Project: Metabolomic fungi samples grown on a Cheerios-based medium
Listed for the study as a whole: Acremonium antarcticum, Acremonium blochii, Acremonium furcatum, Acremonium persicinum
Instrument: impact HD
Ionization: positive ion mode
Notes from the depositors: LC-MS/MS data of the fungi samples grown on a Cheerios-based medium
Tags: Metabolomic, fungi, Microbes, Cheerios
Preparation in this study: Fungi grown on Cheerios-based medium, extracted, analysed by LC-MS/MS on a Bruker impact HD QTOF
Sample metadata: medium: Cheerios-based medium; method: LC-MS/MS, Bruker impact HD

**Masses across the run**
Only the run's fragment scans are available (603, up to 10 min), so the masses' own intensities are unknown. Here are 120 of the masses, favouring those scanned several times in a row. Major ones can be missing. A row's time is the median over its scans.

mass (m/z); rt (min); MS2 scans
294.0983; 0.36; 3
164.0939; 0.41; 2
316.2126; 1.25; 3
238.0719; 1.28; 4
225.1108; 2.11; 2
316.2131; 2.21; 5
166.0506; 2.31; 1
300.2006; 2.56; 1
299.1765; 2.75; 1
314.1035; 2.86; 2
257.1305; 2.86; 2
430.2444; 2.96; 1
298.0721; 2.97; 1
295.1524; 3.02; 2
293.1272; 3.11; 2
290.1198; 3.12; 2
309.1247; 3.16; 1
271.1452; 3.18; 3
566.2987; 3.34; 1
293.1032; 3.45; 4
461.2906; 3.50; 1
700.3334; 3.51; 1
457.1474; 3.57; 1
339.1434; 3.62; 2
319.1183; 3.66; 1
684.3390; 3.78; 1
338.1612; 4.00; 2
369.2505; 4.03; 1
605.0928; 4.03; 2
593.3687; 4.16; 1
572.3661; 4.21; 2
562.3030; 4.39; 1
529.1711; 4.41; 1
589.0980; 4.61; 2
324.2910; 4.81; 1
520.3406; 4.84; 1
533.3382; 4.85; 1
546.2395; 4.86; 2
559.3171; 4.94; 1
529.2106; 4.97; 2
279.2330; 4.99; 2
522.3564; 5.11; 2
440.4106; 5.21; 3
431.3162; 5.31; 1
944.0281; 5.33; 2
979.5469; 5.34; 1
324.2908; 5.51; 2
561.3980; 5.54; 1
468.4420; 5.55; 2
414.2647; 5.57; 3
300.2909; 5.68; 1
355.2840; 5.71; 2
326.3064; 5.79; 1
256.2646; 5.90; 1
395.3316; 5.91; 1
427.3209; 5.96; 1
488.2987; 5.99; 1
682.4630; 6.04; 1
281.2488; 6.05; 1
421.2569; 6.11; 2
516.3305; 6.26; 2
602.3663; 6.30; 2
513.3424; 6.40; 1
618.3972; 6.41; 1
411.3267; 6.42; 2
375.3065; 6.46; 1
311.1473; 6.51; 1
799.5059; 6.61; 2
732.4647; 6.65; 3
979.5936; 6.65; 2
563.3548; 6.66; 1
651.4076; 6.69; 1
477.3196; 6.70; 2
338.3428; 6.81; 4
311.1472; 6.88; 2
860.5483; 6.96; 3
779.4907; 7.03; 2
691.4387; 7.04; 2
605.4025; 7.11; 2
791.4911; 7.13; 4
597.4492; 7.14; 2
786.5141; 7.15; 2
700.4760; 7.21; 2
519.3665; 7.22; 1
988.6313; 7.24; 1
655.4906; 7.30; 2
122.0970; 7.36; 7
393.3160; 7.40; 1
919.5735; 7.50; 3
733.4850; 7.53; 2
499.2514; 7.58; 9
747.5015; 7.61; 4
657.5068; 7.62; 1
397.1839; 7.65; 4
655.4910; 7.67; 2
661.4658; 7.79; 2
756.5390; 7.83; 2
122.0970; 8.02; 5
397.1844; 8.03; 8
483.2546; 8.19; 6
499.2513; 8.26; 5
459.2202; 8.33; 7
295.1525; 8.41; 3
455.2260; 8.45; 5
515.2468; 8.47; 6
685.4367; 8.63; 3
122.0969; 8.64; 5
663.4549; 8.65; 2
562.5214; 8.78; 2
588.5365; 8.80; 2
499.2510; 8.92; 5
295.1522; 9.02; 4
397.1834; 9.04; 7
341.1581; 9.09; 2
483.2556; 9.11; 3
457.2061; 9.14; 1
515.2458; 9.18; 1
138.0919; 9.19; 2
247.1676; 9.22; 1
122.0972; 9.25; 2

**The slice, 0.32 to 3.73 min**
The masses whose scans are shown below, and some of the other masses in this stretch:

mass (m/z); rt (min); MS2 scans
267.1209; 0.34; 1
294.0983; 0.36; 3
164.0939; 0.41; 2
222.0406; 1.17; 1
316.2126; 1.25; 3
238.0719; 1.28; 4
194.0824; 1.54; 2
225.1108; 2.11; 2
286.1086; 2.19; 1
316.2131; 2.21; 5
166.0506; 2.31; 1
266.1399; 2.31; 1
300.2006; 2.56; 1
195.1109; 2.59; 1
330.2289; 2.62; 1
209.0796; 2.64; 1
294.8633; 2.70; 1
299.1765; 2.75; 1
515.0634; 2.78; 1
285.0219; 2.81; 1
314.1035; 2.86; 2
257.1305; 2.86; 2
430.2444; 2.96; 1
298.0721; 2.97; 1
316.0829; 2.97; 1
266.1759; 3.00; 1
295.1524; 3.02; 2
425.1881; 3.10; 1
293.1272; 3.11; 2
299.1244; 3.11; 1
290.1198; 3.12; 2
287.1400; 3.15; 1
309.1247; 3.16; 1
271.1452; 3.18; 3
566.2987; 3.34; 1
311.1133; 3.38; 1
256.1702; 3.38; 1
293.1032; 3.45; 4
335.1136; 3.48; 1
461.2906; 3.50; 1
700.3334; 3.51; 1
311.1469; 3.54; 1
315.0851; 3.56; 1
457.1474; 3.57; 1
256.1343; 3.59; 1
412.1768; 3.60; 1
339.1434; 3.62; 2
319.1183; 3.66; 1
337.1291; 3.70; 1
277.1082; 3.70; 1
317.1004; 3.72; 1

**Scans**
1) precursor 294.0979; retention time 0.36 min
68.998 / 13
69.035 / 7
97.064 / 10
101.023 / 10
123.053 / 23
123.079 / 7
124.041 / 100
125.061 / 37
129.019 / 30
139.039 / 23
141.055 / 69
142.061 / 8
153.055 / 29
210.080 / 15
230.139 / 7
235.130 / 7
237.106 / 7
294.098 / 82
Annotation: Small ions: 125.061 C7H9O2+, 124.041 C6H6NO2+, 69.035 C4H5O+.

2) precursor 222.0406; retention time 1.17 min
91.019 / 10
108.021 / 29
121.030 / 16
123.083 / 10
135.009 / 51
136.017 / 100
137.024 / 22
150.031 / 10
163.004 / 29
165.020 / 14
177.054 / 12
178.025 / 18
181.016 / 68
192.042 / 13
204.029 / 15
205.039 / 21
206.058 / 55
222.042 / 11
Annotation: Ion formula probably C10H8NO5+. Estimated probability 0.86.
Assigned peaks:
108.021 = C6H4O2+•
121.030 = C7H5O2+
136.017 = C7H4O3+•
137.024 = C7H5O3+ loss of C3H3NO2
165.020 = C8H5O4+ loss of C2H3NO
204.029 = C10H6NO4+ loss of H2O
205.039 = C10H7NO4+•
222.042 = C10H8NO5+ precursor

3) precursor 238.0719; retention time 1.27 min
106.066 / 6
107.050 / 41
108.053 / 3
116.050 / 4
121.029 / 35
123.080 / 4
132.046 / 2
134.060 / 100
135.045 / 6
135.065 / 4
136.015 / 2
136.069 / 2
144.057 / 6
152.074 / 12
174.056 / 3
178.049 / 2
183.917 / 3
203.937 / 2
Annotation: Ion C11H12NO5+, likely [M+H]+ of C11H11NO5; structure open. Estimated probability 0.97. Likely class: Organooxygen compounds.
Assigned peaks:
106.066 = C7H8N+
107.050 = C7H7O+
116.050 = C8H6N+
121.029 = C7H5O2+
123.080 = C8H11O+
134.060 = C8H8NO+
135.045 = C8H7O2+
Chance of each structure for C11H11NO5 [M+H]+:
O=C(O)CC(=O)NCC(=O)c1ccc(O)cc1 (in silico) 0.17
not listed 0.83

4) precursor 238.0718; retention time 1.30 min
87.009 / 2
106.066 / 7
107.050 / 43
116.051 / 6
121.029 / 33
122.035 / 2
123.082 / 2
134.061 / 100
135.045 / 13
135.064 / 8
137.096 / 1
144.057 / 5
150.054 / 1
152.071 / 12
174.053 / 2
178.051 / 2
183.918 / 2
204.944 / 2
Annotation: Ion C11H12NO5+, likely [M+H]+ of C11H11NO5; structure open. Estimated probability 0.98. Likely class: Organooxygen compounds.
Assigned peaks:
106.066 = C7H8N+
107.050 = C7H7O+
116.051 = C8H6N+
121.029 = C7H5O2+
134.061 = C8H8NO+
135.045 = C8H7O2+
152.071 = C8H10NO2+ loss of C3H2O3
Chance of each structure for C11H11NO5 [M+H]+:
O=C(O)CC(=O)NCC(=O)c1ccc(O)cc1 (in silico) 0.17
not listed 0.83

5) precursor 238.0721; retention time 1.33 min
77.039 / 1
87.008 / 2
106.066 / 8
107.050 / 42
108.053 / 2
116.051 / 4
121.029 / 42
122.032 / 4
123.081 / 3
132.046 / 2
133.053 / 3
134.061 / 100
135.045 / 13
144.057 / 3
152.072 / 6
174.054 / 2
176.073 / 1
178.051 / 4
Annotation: Ion C11H12NO5+, likely [M+H]+ of C11H11NO5; structure open. Estimated probability 0.98. Likely class: Organooxygen compounds.
Assigned peaks:
106.066 = C7H8N+
107.050 = C7H7O+
121.029 = C7H5O2+
134.061 = C8H8NO+
135.045 = C8H7O2+
152.072 = C8H10NO2+ loss of C3H2O3
Chance of each structure for C11H11NO5 [M+H]+:
O=C(O)CC(=O)NCC(=O)c1ccc(O)cc1 (in silico) 0.17
not listed 0.83

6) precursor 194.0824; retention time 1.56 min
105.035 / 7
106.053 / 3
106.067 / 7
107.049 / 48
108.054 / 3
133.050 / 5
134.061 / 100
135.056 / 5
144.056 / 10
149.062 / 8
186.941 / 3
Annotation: Composition C10H12NO3+; not identified further. Estimated probability 1.00.
Assigned peaks:
105.035 = C7H5O+ loss of C3H7NO2
107.049 = C7H7O+ loss of C3H5NO2
134.061 = C8H8NO+ loss of C2H4O2
149.062 = C9H9O2+ loss of CH3NO

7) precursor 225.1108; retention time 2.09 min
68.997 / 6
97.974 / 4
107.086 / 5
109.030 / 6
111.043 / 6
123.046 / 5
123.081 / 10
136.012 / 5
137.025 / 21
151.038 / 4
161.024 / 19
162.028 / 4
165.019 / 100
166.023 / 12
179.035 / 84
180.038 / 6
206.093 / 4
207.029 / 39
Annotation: Small ions: 107.086 C8H11+.

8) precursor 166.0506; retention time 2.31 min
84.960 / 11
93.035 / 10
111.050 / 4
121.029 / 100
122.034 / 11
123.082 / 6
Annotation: Composition C8H8NO3+; not identified further. Estimated probability 1.00.
Assigned peaks:
93.035 = C6H5O+ loss of C2H3NO2
121.029 = C7H5O2+ loss of CH3NO

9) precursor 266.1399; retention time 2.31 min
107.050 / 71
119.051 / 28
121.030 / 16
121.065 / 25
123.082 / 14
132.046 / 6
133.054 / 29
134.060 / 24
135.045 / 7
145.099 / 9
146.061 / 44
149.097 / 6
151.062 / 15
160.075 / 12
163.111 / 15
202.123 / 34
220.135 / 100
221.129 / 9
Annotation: Composition C14H20NO4+; not identified further. Estimated probability 1.00. Likely class: Organooxygen compounds.
Assigned peaks:
107.050 = C7H7O+
121.065 = C8H9O+
123.082 = C8H11O+
132.046 = C8H6NO+
133.054 = C8H7NO+•
134.060 = C8H8NO+
135.045 = C8H7O2+
146.061 = C9H8NO+
149.097 = C10H13O+
202.123 = C13H16NO+ loss of CH2O2 + H2O
220.135 = C13H18NO2+ loss of CH2O2

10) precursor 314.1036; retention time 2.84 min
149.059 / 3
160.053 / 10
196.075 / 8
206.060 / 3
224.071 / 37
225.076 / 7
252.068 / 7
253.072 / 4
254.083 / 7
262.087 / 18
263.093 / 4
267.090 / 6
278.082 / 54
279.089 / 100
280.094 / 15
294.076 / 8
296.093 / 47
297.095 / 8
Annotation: Ion C17H16NO5+, likely [M+H]+ of C17H15NO5; structure open. Estimated probability 0.91.
Assigned peaks:
224.071 = C14H10NO2+ loss of C3H6O3
252.068 = C15H10NO3+ loss of C2H6O2
254.083 = C15H12NO3+ loss of C2H4O2
278.082 = C17H12NO3+ loss of 2 H2O
279.089 = C17H13NO3+•
296.093 = C17H14NO4+ loss of H2O

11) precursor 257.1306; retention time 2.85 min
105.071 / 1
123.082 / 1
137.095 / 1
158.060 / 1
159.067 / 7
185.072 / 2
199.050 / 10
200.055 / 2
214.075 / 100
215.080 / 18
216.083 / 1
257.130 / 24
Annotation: Composition C15H17N2O2+; not identified further. Estimated probability 1.00.
Assigned peaks:
199.050 = C11H7N2O2+ loss of C4H10
214.075 = C12H10N2O2+•
257.130 = C15H17N2O2+ precursor

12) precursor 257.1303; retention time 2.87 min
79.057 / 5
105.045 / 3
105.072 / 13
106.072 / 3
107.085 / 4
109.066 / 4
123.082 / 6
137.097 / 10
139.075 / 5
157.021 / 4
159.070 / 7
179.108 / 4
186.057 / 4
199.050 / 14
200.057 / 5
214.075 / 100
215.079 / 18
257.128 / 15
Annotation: Composition C15H17N2O2+; not identified further. Estimated probability 1.00.
Assigned peaks:
109.066 = C7H9O+
123.082 = C8H11O+
137.097 = C9H13O+
139.075 = C8H11O2+
199.050 = C11H7N2O2+ loss of C4H10
214.075 = C12H10N2O2+•
257.128 = C15H17N2O2+ precursor

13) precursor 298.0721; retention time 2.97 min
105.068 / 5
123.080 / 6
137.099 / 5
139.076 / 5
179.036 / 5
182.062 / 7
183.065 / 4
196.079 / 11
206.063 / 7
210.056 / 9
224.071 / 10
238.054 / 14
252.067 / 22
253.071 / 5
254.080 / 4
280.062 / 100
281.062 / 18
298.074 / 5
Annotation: Ion C16H12NO5+, likely [M+H]+ of C16H11NO5; structure open. Estimated probability 0.93.
Assigned peaks:
179.036 = C9H7O4+
182.062 = C12H8NO+
210.056 = C13H8NO2+ loss of C3H4O3
224.071 = C14H10NO2+ loss of C2H2O3
252.067 = C15H10NO3+ loss of CH2O2
280.062 = C16H10NO4+ loss of H2O
298.074 = C16H12NO5+ precursor
Chance of each structure for C16H11NO5 [M+H]+:
O=C(O)C=Cc1coc(C=C2Oc3ccccc3NC2=O)c1 0.06
O=C(O)C=Cc1ccc(C=C2Oc3ccccc3NC2=O)o1 0.05
not listed 0.89

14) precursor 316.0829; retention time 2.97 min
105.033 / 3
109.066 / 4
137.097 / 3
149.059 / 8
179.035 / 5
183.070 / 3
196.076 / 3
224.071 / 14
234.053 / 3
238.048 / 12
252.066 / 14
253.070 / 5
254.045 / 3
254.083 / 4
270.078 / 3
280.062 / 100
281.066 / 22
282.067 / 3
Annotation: Ion C16H14NO6+, likely [M+H]+ of C16H13NO6; structure open. Estimated probability 0.98.
Assigned peaks:
179.035 = C9H7O4+
224.071 = C14H10NO2+ loss of C2H4O4
238.048 = C11H10O6+•
252.066 = C15H10NO3+ loss of CH2O2 + H2O
254.083 = C15H12NO3+ loss of CH2O3
280.062 = C16H10NO4+ loss of 2 H2O

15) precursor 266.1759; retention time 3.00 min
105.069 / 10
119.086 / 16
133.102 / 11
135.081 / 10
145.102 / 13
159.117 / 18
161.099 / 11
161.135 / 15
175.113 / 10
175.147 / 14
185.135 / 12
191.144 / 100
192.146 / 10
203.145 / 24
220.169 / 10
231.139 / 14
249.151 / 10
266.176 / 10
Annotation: Composition C15H24NO3+; not identified further. Estimated probability 1.00.
Assigned peaks:
119.086 = C9H11+
133.102 = C10H13+
135.081 = C9H11O+
145.102 = C11H13+
159.117 = C12H15+
175.113 = C12H15O+ loss of C3H9NO2
191.144 = C13H19O+ loss of C2H5NO2
203.145 = C14H19O+ loss of CH5NO2
231.139 = C15H19O2+ loss of H2O + NH3
249.151 = C15H21O3+ loss of NH3
266.176 = C15H24NO3+ precursor

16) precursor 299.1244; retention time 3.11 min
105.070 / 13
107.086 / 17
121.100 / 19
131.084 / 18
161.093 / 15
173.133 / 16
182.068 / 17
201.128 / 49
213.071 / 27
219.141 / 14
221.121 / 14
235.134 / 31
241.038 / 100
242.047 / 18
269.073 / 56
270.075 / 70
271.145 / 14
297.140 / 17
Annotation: Small ions: 161.093 C6H13N2O3+, 107.086 C8H11+, 105.070 C8H9+.

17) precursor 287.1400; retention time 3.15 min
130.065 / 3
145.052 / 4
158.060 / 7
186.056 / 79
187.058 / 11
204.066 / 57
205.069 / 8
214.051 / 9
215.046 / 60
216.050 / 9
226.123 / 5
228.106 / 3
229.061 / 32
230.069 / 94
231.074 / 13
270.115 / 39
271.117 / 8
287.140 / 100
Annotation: Ion C16H19N2O3+, likely [M+H]+ of C16H18N2O3; structure open. Estimated probability 0.90.
Assigned peaks:
186.056 = C11H8NO2+
204.066 = C11H10NO3+ loss of C5H9N
214.051 = C12H8NO3+ loss of C4H11N
215.046 = C11H7N2O3+ loss of C5H12
226.123 = C15H16NO+ loss of CH3NO2
229.061 = C12H9N2O3+ loss of C4H10
230.069 = C12H10N2O3+•
270.115 = C16H16NO3+ loss of NH3
287.140 = C16H19N2O3+ precursor
Chance of each structure for C16H18N2O3 [M+H]+:
Quinolactacin C, CCC(C)C1(O)NC(=O)c2c1n(C)c1ccccc1c2=O 0.09
Quinolactacin D1/D2, CC(C)CC1(O)NC(=O)c2c1n(C)c1ccccc1c2=O 0.05
not listed 0.86

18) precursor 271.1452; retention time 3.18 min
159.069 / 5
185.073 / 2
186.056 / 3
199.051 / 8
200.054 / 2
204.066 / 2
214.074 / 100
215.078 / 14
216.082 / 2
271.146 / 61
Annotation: C16H18N2O2, seen as [M+H]+. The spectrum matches Quinolactacin A, CCC(C)C1NC(=O)c2c1n(C)c1ccccc1c2=O (MSI level 2). Isomers are not excluded. Compound class: Quinolines and derivatives.
Assigned peaks:
185.073 = C11H9N2O+ loss of C5H10O
186.056 = C11H8NO2+ loss of C5H11N
199.051 = C11H7N2O2+ loss of C5H12
214.074 = C12H10N2O2+•
271.146 = C16H19N2O2+ precursor

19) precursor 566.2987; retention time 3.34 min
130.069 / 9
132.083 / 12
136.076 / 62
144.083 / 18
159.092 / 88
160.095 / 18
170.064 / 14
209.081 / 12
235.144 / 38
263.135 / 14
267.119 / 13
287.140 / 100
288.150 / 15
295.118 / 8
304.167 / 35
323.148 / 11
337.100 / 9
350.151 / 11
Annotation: Ion C30H40N5O6+, likely [M+H]+ of C30H39N5O6; structure open. Estimated probability 0.96. Likely class: Polypeptides.
Assigned peaks:
132.083 = C9H10N+
136.076 = C8H10NO+
159.092 = C10H11N2+
263.135 = C9H19N4O5+
267.119 = C21H15+
287.140 = C16H19N2O3+
288.150 = C19H18N3+
304.167 = C16H22N3O3+
323.148 = C15H21N3O5+•
350.151 = C20H20N3O3+
Chance of each structure for C30H39N5O6 [M+H]+:
CC(C)C(N)C(=O)NC(Cc1ccc(O)cc1)C(=O)NC(Cc1c[nH]c2ccccc12)C(=O)NC(C(=O)O)C(C)C (in silico) 0.19
not listed 0.81

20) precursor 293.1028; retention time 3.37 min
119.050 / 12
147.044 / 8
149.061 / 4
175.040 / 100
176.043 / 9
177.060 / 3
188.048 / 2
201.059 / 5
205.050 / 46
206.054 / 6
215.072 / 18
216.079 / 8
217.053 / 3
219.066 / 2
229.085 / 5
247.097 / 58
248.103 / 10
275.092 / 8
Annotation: Ion C15H17O6+, likely [M+H]+ of C15H16O6; structure open. Estimated probability 0.96.
Assigned peaks:
119.050 = C8H7O+
147.044 = C9H7O2+
175.040 = C10H7O3+
205.050 = C11H9O4+ loss of C4H8O2
215.072 = C13H11O3+ loss of C2H6O3
247.097 = C14H15O4+ loss of CH2O2
275.092 = C15H15O5+ loss of H2O

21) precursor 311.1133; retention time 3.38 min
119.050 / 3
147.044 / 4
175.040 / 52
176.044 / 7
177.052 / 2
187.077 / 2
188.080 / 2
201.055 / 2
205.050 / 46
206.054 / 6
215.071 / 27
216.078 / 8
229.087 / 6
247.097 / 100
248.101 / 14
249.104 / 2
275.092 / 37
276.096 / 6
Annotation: Ion C15H19O7+, likely [M+H]+ of C15H18O7; structure open. Estimated probability 0.99.
Assigned peaks:
175.040 = C10H7O3+
205.050 = C11H9O4+
215.071 = C13H11O3+
229.087 = C14H13O3+
247.097 = C14H15O4+ loss of CH2O2 + H2O
275.092 = C15H15O5+ loss of 2 H2O

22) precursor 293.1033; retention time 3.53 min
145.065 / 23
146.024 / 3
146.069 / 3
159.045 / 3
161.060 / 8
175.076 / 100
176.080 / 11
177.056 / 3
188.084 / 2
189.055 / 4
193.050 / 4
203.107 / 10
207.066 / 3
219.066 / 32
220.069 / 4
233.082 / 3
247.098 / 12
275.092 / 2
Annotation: Ion C15H17O6+, likely [M+H]+ of C15H16O6; structure open. Estimated probability 0.97.
Assigned peaks:
145.065 = C10H9O+
161.060 = C10H9O2+
175.076 = C11H11O2+
193.050 = C10H9O4+
203.107 = C13H15O2+ loss of C2H2O4
219.066 = C12H11O4+ loss of C3H6O2
247.098 = C14H15O4+ loss of CH2O2
Chance of each structure for C15H16O6 [M+H]+:
COc1c(C)c2c(c(O)c1CC=C(C)C(=O)O)C(=O)OC2 0.16
COc1c(C)c2c(c3c1CC(C(C)C(=O)O)O3)C(=O)OC2 (in silico) 0.12
not listed 0.72

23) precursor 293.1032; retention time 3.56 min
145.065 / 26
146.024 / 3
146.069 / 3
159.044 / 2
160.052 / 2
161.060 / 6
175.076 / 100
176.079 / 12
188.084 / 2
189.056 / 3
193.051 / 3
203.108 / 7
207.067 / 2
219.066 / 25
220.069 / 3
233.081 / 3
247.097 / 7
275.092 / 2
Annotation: Ion C15H17O6+, likely [M+H]+ of C15H16O6; structure open. Estimated probability 0.97.
Assigned peaks:
145.065 = C10H9O+
161.060 = C10H9O2+
175.076 = C11H11O2+
203.108 = C13H15O2+ loss of C2H2O4
219.066 = C12H11O4+ loss of C3H6O2
247.097 = C14H15O4+ loss of CH2O2
Chance of each structure for C15H16O6 [M+H]+:
COc1c(C)c2c(c(O)c1CC=C(C)C(=O)O)C(=O)OC2 0.16
COc1c(C)c2c(c3c1CC(C(C)C(=O)O)O3)C(=O)OC2 (in silico) 0.12
not listed 0.72

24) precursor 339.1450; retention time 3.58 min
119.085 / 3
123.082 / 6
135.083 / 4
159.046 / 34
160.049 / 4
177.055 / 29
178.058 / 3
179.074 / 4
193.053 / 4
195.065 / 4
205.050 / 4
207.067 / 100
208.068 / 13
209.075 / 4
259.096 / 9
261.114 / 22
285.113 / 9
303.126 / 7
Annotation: Ion C17H23O7+, likely [M+H]+ of C17H22O7; structure open. Estimated probability 0.99. Likely class: Isocoumarans.
Assigned peaks:
159.046 = C10H7O2+
177.055 = C10H9O3+
205.050 = C11H9O4+
207.067 = C11H11O4+
259.096 = C15H15O4+
261.114 = C15H17O4+ loss of C2H6O3
285.113 = C17H17O4+ loss of 3 H2O
303.126 = C17H19O5+ loss of 2 H2O
Chance of each structure for C17H22O7 [M+H]+:
COc1c(C)c2c(c(O)c1CCC(C)C(O)CC(=O)O)C(=O)OC2 (in silico) 0.06
COc1c(C)c2c(c(O)c1CC(O)C(C)CCC(=O)O)C(=O)OC2 (in silico) 0.06
not listed 0.88

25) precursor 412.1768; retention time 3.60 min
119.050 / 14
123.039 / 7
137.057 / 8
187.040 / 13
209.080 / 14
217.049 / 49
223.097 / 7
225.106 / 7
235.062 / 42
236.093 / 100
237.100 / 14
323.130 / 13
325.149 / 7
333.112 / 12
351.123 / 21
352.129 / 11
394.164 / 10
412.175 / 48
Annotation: Ion formula probably C23H26NO6+. Estimated probability 0.55.
Assigned peaks:
119.050 = C8H7O+
187.040 = C11H7O3+
223.097 = C12H15O4+
235.062 = C12H11O5+
236.093 = C12H14NO4+
237.100 = C12H15NO4+•
323.130 = C20H19O4+ loss of C3H7NO2
333.112 = C21H17O4+
351.123 = C21H19O5+ loss of C2H7NO
412.175 = C23H26NO6+ precursor

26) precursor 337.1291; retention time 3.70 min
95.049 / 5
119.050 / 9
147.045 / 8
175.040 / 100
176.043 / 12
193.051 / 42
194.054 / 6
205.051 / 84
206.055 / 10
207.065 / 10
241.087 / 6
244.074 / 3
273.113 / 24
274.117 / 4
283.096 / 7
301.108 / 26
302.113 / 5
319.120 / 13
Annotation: Ion C17H21O7+, likely [M+H]+ of C17H20O7; structure open. Estimated probability 0.95.
Assigned peaks:
95.049 = C6H7O+
119.050 = C8H7O+
147.045 = C9H7O2+
175.040 = C10H7O3+
193.051 = C10H9O4+
205.051 = C11H9O4+
207.065 = C11H11O4+
241.087 = C15H13O3+
273.113 = C16H17O4+ loss of CH2O2 + H2O
301.108 = C17H17O5+ loss of 2 H2O
319.120 = C17H19O6+ loss of H2O

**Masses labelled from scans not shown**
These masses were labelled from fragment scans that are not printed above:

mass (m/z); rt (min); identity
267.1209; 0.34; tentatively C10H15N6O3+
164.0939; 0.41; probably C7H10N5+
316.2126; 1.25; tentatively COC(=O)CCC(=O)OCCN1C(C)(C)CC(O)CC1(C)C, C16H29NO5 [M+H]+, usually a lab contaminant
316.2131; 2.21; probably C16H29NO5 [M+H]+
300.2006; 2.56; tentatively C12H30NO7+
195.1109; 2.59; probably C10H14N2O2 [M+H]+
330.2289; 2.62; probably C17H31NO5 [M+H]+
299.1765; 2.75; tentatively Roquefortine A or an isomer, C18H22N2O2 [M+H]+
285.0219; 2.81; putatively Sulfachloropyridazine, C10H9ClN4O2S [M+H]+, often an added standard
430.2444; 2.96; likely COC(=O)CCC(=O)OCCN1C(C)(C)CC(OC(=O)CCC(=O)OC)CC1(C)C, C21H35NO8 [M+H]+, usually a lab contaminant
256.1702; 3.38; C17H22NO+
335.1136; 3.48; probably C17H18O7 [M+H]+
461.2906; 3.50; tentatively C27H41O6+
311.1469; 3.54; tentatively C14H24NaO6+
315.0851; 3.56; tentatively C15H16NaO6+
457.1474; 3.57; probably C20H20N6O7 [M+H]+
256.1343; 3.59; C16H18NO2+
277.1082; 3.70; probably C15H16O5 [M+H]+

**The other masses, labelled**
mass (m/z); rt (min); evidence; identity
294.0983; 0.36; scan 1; unknown
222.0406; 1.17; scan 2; tentatively C10H8NO5+
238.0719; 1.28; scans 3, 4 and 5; probably C11H11NO5 [M+H]+
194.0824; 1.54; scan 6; C10H12NO3+
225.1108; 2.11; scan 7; unknown
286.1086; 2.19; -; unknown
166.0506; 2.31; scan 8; C8H8NO3+
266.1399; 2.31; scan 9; C14H20NO4+
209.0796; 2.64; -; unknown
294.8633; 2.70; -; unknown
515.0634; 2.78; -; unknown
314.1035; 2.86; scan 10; probably C17H15NO5 [M+H]+
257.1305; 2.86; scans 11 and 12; C15H17N2O2+
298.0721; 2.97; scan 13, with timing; probably [M+H-H2O]+ of the molecule that gives 316.0829 (C16H13NO6)
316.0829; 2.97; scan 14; probably C16H13NO6 [M+H]+
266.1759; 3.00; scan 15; C15H24NO3+
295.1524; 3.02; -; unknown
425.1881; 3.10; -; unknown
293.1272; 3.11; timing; probably [M+Na]+ of the molecule that gives 271.1452 (putatively Quinolactacin A)
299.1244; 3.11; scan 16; unknown
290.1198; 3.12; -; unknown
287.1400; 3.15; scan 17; probably C16H18N2O3 [M+H]+
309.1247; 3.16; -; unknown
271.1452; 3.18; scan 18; putatively Quinolactacin A, C16H18N2O2 [M+H]+
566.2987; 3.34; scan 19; probably C30H39N5O6 [M+H]+
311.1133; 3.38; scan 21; probably C15H18O7 [M+H]+
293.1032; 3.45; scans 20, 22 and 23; probably C15H16O6 [M+H]+
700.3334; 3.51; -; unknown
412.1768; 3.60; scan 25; tentatively C23H26NO6+
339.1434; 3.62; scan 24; probably C17H22O7 [M+H]+
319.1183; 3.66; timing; probably [M+H-H2O]+ of the molecule that gives 337.1291 (C17H20O7)
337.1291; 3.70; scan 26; probably C17H20O7 [M+H]+
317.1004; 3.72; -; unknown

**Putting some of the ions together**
- At 2.97 min, 2 masses probably come from one molecule, C16H13NO6: 316.0829 [M+H]+ and 298.0721 [M+H-H2O]+.
- At 3.18 min, 2 masses probably come from one molecule, putatively Quinolactacin A (C16H18N2O2): 271.1452 [M+H]+ and 293.1272 [M+Na]+.
- At 3.70 min, 2 masses probably come from one molecule, C17H20O7: 337.1291 [M+H]+ and 319.1183 [M+H-H2O]+.